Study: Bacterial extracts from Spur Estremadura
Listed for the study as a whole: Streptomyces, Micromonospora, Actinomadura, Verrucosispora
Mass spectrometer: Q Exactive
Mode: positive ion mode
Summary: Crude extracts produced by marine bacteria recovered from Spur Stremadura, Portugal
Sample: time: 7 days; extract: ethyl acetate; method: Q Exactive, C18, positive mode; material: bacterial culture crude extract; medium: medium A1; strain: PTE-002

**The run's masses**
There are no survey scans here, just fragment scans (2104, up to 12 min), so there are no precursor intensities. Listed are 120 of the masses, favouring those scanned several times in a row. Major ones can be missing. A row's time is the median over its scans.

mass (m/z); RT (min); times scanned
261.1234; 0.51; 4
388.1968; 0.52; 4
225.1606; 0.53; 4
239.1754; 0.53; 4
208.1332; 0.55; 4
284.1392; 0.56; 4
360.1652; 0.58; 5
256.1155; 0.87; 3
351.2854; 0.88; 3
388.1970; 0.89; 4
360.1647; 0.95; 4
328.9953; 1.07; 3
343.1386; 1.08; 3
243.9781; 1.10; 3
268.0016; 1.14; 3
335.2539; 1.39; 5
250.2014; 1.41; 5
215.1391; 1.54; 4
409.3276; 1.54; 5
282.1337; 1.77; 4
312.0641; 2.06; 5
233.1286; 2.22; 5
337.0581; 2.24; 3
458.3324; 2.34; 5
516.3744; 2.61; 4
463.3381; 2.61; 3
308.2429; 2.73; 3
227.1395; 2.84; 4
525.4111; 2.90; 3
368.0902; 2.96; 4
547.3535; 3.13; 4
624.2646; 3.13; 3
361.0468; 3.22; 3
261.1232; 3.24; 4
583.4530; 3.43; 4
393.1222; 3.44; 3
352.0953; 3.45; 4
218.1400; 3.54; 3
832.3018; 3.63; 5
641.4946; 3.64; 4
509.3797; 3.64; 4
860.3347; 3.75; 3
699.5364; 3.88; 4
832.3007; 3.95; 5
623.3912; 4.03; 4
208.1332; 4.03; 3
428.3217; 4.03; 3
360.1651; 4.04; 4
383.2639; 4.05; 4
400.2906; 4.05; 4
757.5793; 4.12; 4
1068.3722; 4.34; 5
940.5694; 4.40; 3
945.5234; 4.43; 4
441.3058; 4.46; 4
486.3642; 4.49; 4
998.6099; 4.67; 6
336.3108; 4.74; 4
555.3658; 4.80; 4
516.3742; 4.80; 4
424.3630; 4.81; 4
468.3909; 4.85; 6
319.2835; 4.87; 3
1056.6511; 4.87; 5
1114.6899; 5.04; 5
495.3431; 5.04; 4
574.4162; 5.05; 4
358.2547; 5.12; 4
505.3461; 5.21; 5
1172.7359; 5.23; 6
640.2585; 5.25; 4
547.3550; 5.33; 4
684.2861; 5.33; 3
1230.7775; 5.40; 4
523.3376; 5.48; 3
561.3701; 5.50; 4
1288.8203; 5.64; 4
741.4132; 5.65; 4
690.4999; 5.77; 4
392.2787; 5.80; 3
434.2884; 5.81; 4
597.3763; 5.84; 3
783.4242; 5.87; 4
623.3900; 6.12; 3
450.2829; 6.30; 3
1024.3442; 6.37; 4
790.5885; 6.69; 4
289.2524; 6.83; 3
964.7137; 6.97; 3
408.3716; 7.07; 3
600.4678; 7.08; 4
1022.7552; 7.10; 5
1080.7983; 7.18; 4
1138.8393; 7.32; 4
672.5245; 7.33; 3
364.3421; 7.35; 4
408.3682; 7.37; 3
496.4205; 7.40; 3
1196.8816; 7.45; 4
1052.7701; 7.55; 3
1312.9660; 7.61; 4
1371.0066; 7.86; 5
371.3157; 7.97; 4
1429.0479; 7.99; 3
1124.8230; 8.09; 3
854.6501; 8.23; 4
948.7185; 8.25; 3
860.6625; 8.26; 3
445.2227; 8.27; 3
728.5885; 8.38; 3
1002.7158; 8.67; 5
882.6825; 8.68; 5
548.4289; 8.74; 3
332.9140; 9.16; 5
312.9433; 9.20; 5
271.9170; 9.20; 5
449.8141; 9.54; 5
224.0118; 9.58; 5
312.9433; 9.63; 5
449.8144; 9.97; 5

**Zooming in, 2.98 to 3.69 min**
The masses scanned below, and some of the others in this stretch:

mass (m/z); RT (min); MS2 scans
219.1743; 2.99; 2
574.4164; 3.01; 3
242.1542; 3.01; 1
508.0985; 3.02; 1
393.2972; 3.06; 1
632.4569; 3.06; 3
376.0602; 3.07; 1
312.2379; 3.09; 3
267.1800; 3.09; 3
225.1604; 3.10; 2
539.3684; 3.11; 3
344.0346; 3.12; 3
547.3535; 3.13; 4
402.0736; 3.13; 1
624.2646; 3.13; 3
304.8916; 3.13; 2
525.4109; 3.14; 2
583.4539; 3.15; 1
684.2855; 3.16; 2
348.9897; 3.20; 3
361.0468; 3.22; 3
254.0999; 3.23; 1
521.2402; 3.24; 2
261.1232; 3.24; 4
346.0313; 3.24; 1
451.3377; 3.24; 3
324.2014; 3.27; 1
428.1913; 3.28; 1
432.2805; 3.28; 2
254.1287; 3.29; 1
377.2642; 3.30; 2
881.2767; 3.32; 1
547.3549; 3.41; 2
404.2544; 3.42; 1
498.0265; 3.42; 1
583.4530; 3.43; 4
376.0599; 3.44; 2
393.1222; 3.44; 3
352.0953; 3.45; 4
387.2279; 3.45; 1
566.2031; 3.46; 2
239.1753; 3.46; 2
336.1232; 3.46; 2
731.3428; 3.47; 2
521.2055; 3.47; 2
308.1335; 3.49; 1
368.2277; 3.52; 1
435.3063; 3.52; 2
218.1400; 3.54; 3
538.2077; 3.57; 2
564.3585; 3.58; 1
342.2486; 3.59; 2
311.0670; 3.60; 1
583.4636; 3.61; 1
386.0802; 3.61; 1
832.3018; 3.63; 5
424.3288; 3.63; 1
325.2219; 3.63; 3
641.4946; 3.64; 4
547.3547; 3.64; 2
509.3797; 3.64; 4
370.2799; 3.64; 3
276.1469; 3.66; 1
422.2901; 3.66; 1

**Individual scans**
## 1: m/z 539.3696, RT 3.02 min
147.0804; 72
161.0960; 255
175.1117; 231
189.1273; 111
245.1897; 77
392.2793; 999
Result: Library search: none. Tentative formulas, best first: C29H51N2O7+ 0.53. If C29H51N2O7+: assigned ions: 392.2793 C23H38NO4+, 245.1897 C17H25O+, 189.1273 C13H17O+, 175.1117 C12H15O+, 161.0960 C11H13O+, 147.0804 C10H11O+.

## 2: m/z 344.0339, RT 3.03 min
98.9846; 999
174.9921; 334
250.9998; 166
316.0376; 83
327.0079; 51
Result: Ion C9H22Cl3NO4P+, likely [M+NH4]+ of C9H18Cl3O4P; structure open.

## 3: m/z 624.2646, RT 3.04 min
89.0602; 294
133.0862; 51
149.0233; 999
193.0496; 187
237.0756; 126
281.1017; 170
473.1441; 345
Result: Ion C30H42NO13+, likely [M+NH4]+ of C30H38O13; structure open.
Peak formulas, by exact mass: m/z 89.0602 C4H9O2+ | m/z 133.0862 C6H13O3+ | m/z 149.0233 C8H5O3+ | m/z 193.0496 C10H9O4+ | m/z 237.0756 C12H13O5+ | m/z 281.1017 C14H17O6+

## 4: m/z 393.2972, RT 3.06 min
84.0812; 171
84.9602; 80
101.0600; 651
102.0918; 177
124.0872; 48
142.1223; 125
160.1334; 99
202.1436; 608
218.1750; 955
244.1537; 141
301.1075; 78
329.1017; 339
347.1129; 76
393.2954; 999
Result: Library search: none. No formula scored well. By mass alone: 160.1334 C8H18NO2+, 102.0918 C5H12NO+, 101.0600 C5H9O2+, 84.0812 C5H10N+.

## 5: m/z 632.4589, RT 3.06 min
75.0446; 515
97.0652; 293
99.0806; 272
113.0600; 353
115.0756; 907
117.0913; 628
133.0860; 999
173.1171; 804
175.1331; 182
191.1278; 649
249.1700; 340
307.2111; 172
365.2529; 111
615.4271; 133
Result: Tentatively CC(O)COC(C)COC(C)COC(COCC(C)OCC(C)OC(C)CO)COCC(C)OCC(C)OC(C)CO or a related isomer (C30H62O12, [M+NH4]+).
Peak formulas, by exact mass: m/z 75.0446 C3H7O2+ | m/z 97.0652 C6H9O+ | m/z 99.0806 C6H11O+ | m/z 113.0600 C6H9O2+ | m/z 115.0756 C6H11O2+ | m/z 117.0913 C6H13O2+ | m/z 133.0860 C6H13O3+ | m/z 173.1171 C9H17O3+ | m/z 175.1331 C9H19O3+ | m/z 191.1278 C9H19O4+ | m/z 249.1700 C12H25O5+ | m/z 307.2111 C15H31O6+

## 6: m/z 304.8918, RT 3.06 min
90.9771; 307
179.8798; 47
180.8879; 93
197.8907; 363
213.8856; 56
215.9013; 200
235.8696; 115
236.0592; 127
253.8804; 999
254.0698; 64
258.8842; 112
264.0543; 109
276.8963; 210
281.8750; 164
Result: Likely inorganic or metal-containing ion.

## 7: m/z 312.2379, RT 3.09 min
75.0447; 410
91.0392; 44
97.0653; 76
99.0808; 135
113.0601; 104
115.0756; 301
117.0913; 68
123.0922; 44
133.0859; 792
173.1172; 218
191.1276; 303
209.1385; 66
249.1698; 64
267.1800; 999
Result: Ion C14H34NO6+, likely [M+NH4]+ of C14H30O6; structure open.
Peak formulas, by exact mass: m/z 75.0447 C3H7O2+ | m/z 91.0392 C3H7O3+ | m/z 97.0653 C6H9O+ | m/z 99.0808 C6H11O+ | m/z 113.0601 C6H9O2+ | m/z 115.0756 C6H11O2+ | m/z 117.0913 C6H13O2+ | m/z 133.0859 C6H13O3+ | m/z 209.1385 C9H21O5+ | m/z 249.1698 C12H25O5+ | m/z 267.1800 C12H27O6+

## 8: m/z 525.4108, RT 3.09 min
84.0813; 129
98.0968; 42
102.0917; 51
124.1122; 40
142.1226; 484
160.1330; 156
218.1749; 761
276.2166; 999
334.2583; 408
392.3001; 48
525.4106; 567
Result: Ion C26H57N2O8+, likely [M+H]+ of C26H56N2O8; structure open. Class: Organooxygen compounds.
Candidates for C26H56N2O8 [M+H]+, with the chance of each: CC(O)COC(C)CN(CCN(CC(C)OCC(C)O)CC(C)OCC(C)O)CC(C)OCC(C)O, p=48% | CC(CO)OCC(C)N(CCN(CC(C)OC(C)CO)C(C)COC(C)CO)CC(C)OC(C)CO, p=4% | not listed, p=48%
Peak formulas, by exact mass: m/z 84.0813 C5H10N+ | m/z 98.0968 C6H12N+ | m/z 102.0917 C5H12NO+ | m/z 124.1122 C8H14N+ | m/z 142.1226 C8H16NO+ | m/z 160.1330 C8H18NO2+ | m/z 218.1749 C11H24NO3+ | m/z 276.2166 C14H30NO4+ | m/z 334.2583 C17H36NO5+ | m/z 392.3001 C20H42NO6+ | m/z 525.4106 C26H57N2O8+ precursor

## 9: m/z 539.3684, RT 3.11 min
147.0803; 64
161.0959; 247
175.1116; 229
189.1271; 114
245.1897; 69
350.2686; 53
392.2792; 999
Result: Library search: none. Tentative formulas, best first: C29H51N2O7+ 0.48.

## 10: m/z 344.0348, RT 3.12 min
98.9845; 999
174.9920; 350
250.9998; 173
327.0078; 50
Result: Ion C9H22Cl3NO4P+, likely [M+NH4]+ of C9H18Cl3O4P; structure open.

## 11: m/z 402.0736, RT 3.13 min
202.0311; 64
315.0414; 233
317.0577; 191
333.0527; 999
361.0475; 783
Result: The ion is best explained as C16H15F3N3O4S+.
Peak formulas, by exact mass: m/z 333.0527 C13H12F3N2O3S+ | m/z 361.0475 C14H12F3N2O4S+

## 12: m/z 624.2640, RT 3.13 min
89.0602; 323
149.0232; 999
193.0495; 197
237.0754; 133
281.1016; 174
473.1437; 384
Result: Ion C30H42NO13+, likely [M+NH4]+ of C30H38O13; structure open.
Peak formulas, by exact mass: m/z 89.0602 C4H9O2+ | m/z 149.0232 C8H5O3+ | m/z 193.0495 C10H9O4+ | m/z 237.0754 C12H13O5+ | m/z 281.1016 C14H17O6+

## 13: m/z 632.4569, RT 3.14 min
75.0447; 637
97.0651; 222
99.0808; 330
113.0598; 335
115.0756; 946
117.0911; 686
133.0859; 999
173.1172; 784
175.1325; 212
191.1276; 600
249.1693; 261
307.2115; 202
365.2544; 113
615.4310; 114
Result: Tentatively CC(O)COC(C)COC(C)COC(COCC(C)OCC(C)OC(C)CO)COCC(C)OCC(C)OC(C)CO or a related isomer (C30H62O12, [M+NH4]+).
Peak formulas, by exact mass: m/z 75.0447 C3H7O2+ | m/z 97.0651 C6H9O+ | m/z 99.0808 C6H11O+ | m/z 113.0598 C6H9O2+ | m/z 115.0756 C6H11O2+ | m/z 117.0911 C6H13O2+ | m/z 133.0859 C6H13O3+ | m/z 173.1172 C9H17O3+ | m/z 175.1325 C9H19O3+ | m/z 191.1276 C9H19O4+ | m/z 249.1693 C12H25O5+ | m/z 307.2115 C15H31O6+ | m/z 615.4310 C30H63O12+

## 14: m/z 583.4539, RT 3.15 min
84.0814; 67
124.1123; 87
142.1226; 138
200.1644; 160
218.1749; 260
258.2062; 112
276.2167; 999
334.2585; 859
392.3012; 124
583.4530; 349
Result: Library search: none. No formula scored well. By mass alone: 124.1123 C8H14N+, 84.0814 C5H10N+.

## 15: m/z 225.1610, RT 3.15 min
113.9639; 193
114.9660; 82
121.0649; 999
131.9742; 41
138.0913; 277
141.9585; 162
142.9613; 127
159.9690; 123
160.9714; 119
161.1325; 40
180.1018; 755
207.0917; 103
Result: Tentative composition C12H21N2O2+. A better scan would help confirm this.
Candidates for C12H17NO2 [M+NH4]+, with the chance of each: C4 0 N-Acyl Tyramine, CCCC(=O)NCCc1ccc(O)cc1, p=22% | not listed, p=78%
Peak formulas, by exact mass: m/z 121.0649 C8H9O+ | m/z 138.0913 C8H12NO+ | m/z 180.1018 C10H14NO2+

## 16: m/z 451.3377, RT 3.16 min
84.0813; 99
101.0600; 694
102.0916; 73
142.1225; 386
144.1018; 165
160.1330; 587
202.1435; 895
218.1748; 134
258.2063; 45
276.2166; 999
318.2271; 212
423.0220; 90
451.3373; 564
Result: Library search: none. Tentative formulas, best first: C22H47N2O7+ 0.42. By mass alone: 102.0916 C5H12NO+, 101.0600 C5H9O2+, 84.0813 C5H10N+.

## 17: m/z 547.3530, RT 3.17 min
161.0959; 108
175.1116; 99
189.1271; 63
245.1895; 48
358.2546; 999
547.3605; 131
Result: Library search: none. Tentative formulas, best first: C34H47N2O4+ 0.47.

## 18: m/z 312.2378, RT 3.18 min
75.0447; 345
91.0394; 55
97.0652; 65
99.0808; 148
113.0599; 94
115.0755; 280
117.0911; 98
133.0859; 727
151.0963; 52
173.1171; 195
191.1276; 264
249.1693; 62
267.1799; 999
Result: Ion C14H34NO6+, likely [M+NH4]+ of C14H30O6; structure open.
Peak formulas, by exact mass: m/z 75.0447 C3H7O2+ | m/z 91.0394 C3H7O3+ | m/z 97.0652 C6H9O+ | m/z 99.0808 C6H11O+ | m/z 113.0599 C6H9O2+ | m/z 115.0755 C6H11O2+ | m/z 117.0911 C6H13O2+ | m/z 133.0859 C6H13O3+ | m/z 151.0963 C6H15O4+ | m/z 249.1693 C12H25O5+ | m/z 267.1799 C12H27O6+

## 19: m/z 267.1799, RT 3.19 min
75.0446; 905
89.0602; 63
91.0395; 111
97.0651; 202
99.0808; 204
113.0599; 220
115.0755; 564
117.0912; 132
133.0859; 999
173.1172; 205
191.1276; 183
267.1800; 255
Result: The ion is C12H27O6+.
Peak formulas, by exact mass: m/z 75.0446 C3H7O2+ | m/z 89.0602 C4H9O2+ | m/z 91.0395 C3H7O3+ | m/z 97.0651 C6H9O+ | m/z 99.0808 C6H11O+ | m/z 113.0599 C6H9O2+ | m/z 115.0755 C6H11O2+ | m/z 117.0912 C6H13O2+ | m/z 133.0859 C6H13O3+ | m/z 173.1172 C9H17O3+ | m/z 191.1276 C9H19O4+ | m/z 267.1800 C12H27O6+ precursor

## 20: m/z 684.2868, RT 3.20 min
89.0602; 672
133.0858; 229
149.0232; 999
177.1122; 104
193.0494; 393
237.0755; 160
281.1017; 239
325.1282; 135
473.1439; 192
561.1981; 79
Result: Ion C32H46NO15+, likely [M+NH4]+ of C32H42O15; structure open. Class: Benzene and substituted derivatives.
Candidates for C32H42O15 [M+NH4]+, with the chance of each: O=C(OCCOCCO)c1ccccc1C(=O)OCCOCCOC(=O)c1ccccc1C(=O)OCCOCCOCCOCCO (in silico), p=16% | not listed, p=84%
Peak formulas, by exact mass: m/z 89.0602 C4H9O2+ | m/z 133.0858 C6H13O3+ | m/z 149.0232 C8H5O3+ | m/z 177.1122 C8H17O4+ | m/z 193.0494 C10H9O4+ | m/z 237.0755 C12H13O5+ | m/z 281.1017 C14H17O6+ | m/z 325.1282 C16H21O7+

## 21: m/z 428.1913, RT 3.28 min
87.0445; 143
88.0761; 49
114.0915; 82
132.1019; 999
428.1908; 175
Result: Tentative composition C20H30NO9+.
Peak formulas, by exact mass: m/z 87.0445 C4H7O2+ | m/z 88.0761 C4H10NO+ | m/z 114.0915 C6H12NO+ | m/z 132.1019 C6H14NO2+ | m/z 428.1908 C20H30NO9+ precursor

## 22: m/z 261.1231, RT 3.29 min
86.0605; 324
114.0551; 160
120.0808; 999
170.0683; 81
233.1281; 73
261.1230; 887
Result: C14H16N2O3, [M+H]+: cyclo(Phe-4-Hyp) or an isomer (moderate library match). O=C1NC(Cc2ccccc2)C(=O)N2CC(O)CC12 Alternative with the same formula: cyclo(-L-Phe-D-6-Hyp) (O=C1C(Cc2ccccc2)NC(=O)C2(O)CCCN12). Compound class: Carboxylic acids and derivatives.
Peak formulas, by exact mass: m/z 114.0551 C5H8NO2+ | m/z 120.0808 C8H10N+ | m/z 233.1281 C13H17N2O2+ | m/z 261.1230 C14H17N2O3+ precursor

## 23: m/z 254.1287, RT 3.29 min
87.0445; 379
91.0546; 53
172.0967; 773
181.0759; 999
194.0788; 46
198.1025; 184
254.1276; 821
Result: Tentative composition C15H16N3O+. Another ion of the same compound would help confirm this.
Peak formulas, by exact mass: m/z 91.0546 C7H7+ | m/z 181.0759 C12H9N2+ | m/z 198.1025 C12H12N3+ | m/z 254.1276 C15H16N3O+ precursor

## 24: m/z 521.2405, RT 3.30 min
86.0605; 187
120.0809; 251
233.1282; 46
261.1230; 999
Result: Appears at about the same time as scan 22, and together they fit one molecule, C14H16N2O3, as [M+H]+ there and [2M+H]+ here. The ion is then C28H33N4O6+.
Peak formulas, by exact mass: m/z 86.0605 C4H8NO+ | m/z 120.0809 C8H10N+ | m/z 233.1282 C13H17N2O2+ | m/z 261.1230 C14H17N2O3+

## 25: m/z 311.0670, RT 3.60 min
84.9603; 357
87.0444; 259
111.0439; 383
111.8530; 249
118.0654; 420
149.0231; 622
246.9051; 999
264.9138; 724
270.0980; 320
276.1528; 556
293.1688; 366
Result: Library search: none. No formula scored well. By mass alone: 87.0444 C4H7O2+.

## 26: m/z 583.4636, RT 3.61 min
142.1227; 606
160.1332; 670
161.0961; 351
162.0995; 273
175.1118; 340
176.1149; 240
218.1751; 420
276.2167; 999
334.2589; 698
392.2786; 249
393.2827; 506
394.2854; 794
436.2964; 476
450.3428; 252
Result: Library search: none. No formula scored well. By mass alone: 160.1332 C8H18NO2+, 142.1227 C8H16NO+.

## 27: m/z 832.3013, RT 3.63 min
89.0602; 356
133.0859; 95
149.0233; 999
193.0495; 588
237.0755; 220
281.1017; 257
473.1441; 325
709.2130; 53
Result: Ion C40H50NO18+, likely [M+NH4]+ of C40H46O18; structure open.
Candidates for C40H46O18 [M+NH4]+, with the chance of each: O=C(OCCOCCO)c1ccc(C(=O)OCCOCCOC(=O)c2ccc(C(=O)OCCOCCOC(=O)c3ccc(C(=O)OCCOCCO)cc3)cc2)cc1, p=10% | O=C(OCCOCCO)c1ccccc1C(=O)OCCOCCOC(=O)c1ccccc1C(=O)OCCOCCOC(=O)c1ccccc1C(=O)OCCOCCO (in silico), p=6% | O=C(OCCOCCOCCO)c1ccccc1C(=O)OCCOC(=O)c1ccccc1C(=O)OCCOC(=O)c1ccccc1C(=O)OCCOCCOCCO (in silico), p=3% | not listed, p=81%
Peak formulas, by exact mass: m/z 89.0602 C4H9O2+ | m/z 133.0859 C6H13O3+ | m/z 149.0233 C8H5O3+ | m/z 193.0495 C10H9O4+ | m/z 237.0755 C12H13O5+ | m/z 281.1017 C14H17O6+ | m/z 473.1441 C24H25O10+

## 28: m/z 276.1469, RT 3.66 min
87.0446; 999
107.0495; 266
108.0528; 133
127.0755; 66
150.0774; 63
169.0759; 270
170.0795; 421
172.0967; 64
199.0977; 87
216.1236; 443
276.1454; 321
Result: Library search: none. No formula scored well. By mass alone: 150.0774 C6H8N5+, 127.0755 C7H11O2+, 87.0446 C4H7O2+.

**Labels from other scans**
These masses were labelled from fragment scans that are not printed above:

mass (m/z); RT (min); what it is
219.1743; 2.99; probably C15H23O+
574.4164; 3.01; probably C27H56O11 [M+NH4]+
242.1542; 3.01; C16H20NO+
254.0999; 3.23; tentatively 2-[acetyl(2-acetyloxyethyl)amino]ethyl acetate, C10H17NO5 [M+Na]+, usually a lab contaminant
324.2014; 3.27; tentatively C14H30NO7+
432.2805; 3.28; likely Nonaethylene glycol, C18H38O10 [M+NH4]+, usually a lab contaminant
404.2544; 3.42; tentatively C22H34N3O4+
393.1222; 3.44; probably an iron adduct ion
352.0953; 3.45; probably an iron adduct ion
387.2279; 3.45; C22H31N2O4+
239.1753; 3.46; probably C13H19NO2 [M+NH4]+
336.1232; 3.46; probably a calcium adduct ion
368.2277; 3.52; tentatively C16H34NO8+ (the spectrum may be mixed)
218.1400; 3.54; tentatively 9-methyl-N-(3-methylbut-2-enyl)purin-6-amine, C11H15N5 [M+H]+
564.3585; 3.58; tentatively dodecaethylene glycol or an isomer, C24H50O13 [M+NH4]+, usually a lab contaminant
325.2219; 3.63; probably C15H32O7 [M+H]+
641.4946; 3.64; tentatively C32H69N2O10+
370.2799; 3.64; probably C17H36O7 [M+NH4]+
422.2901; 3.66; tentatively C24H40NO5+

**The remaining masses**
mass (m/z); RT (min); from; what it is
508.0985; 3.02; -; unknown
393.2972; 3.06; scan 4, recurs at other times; unknown (perhaps background, or a peak's tail)
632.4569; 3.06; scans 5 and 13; tentatively CC(O)COC(C)COC(C)COC(COCC(C)OCC(C)OC(C)CO)COCC(C)OCC(C)OC(C)CO or an isomer, C30H62O12 [M+NH4]+, usually a lab contaminant
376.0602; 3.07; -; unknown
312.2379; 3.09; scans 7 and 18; probably C14H30O6 [M+NH4]+
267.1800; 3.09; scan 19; C12H27O6+
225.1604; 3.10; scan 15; tentatively C12H21N2O2+
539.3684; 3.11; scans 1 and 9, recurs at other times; unknown (perhaps background, or a peak's tail)
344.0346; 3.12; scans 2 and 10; probably C9H18Cl3O4P [M+NH4]+
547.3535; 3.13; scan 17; unknown
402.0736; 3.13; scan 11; C16H15F3N3O4S+
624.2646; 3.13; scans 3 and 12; probably C30H38O13 [M+NH4]+
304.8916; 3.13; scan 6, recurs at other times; probably an inorganic or metal-containing ion (perhaps background, or a peak's tail)
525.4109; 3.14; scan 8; probably C26H56N2O8 [M+H]+
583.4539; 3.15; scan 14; unknown
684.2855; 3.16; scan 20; probably C32H42O15 [M+NH4]+
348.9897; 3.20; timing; probably [M+Na]+ of the molecule that gives 344.0346 (C9H18Cl3O4P)
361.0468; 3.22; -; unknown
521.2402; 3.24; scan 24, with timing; probably [2M+H]+ of the molecule that gives 261.1232 (tentatively cyclo(Phe-4-Hyp) or an isomer)
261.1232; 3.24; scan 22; tentatively cyclo(Phe-4-Hyp) or an isomer, C14H16N2O3 [M+H]+
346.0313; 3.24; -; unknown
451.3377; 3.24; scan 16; unknown
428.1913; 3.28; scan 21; tentatively C20H30NO9+
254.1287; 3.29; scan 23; tentatively C15H16N3O+
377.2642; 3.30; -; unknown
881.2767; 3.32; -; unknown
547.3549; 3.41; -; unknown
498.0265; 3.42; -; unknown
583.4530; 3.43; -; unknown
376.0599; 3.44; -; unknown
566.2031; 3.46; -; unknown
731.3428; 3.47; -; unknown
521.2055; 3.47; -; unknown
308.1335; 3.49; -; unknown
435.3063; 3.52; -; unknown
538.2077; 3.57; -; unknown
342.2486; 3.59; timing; probably [M+NH4]+ of the molecule that gives 325.2219 (C15H32O7)
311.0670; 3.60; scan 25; unknown
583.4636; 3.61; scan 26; unknown
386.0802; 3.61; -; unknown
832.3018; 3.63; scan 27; probably C40H46O18 [M+NH4]+
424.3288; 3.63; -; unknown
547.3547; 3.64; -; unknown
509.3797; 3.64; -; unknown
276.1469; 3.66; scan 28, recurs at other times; unknown (perhaps background, or a peak's tail)

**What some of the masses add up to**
- At 3.12 min, 2 masses probably come from one molecule, C9H18Cl3O4P: 344.0346 [M+NH4]+ and 348.9897 [M+Na]+.
- At 3.24 min, 2 masses probably come from one molecule, tentatively cyclo(Phe-4-Hyp) or an isomer (C14H16N2O3): 261.1232 [M+H]+ and 521.2402 [2M+H]+.
- At 3.63 min, 2 masses probably come from one molecule, C15H32O7: 325.2219 [M+H]+ and 342.2486 [M+NH4]+.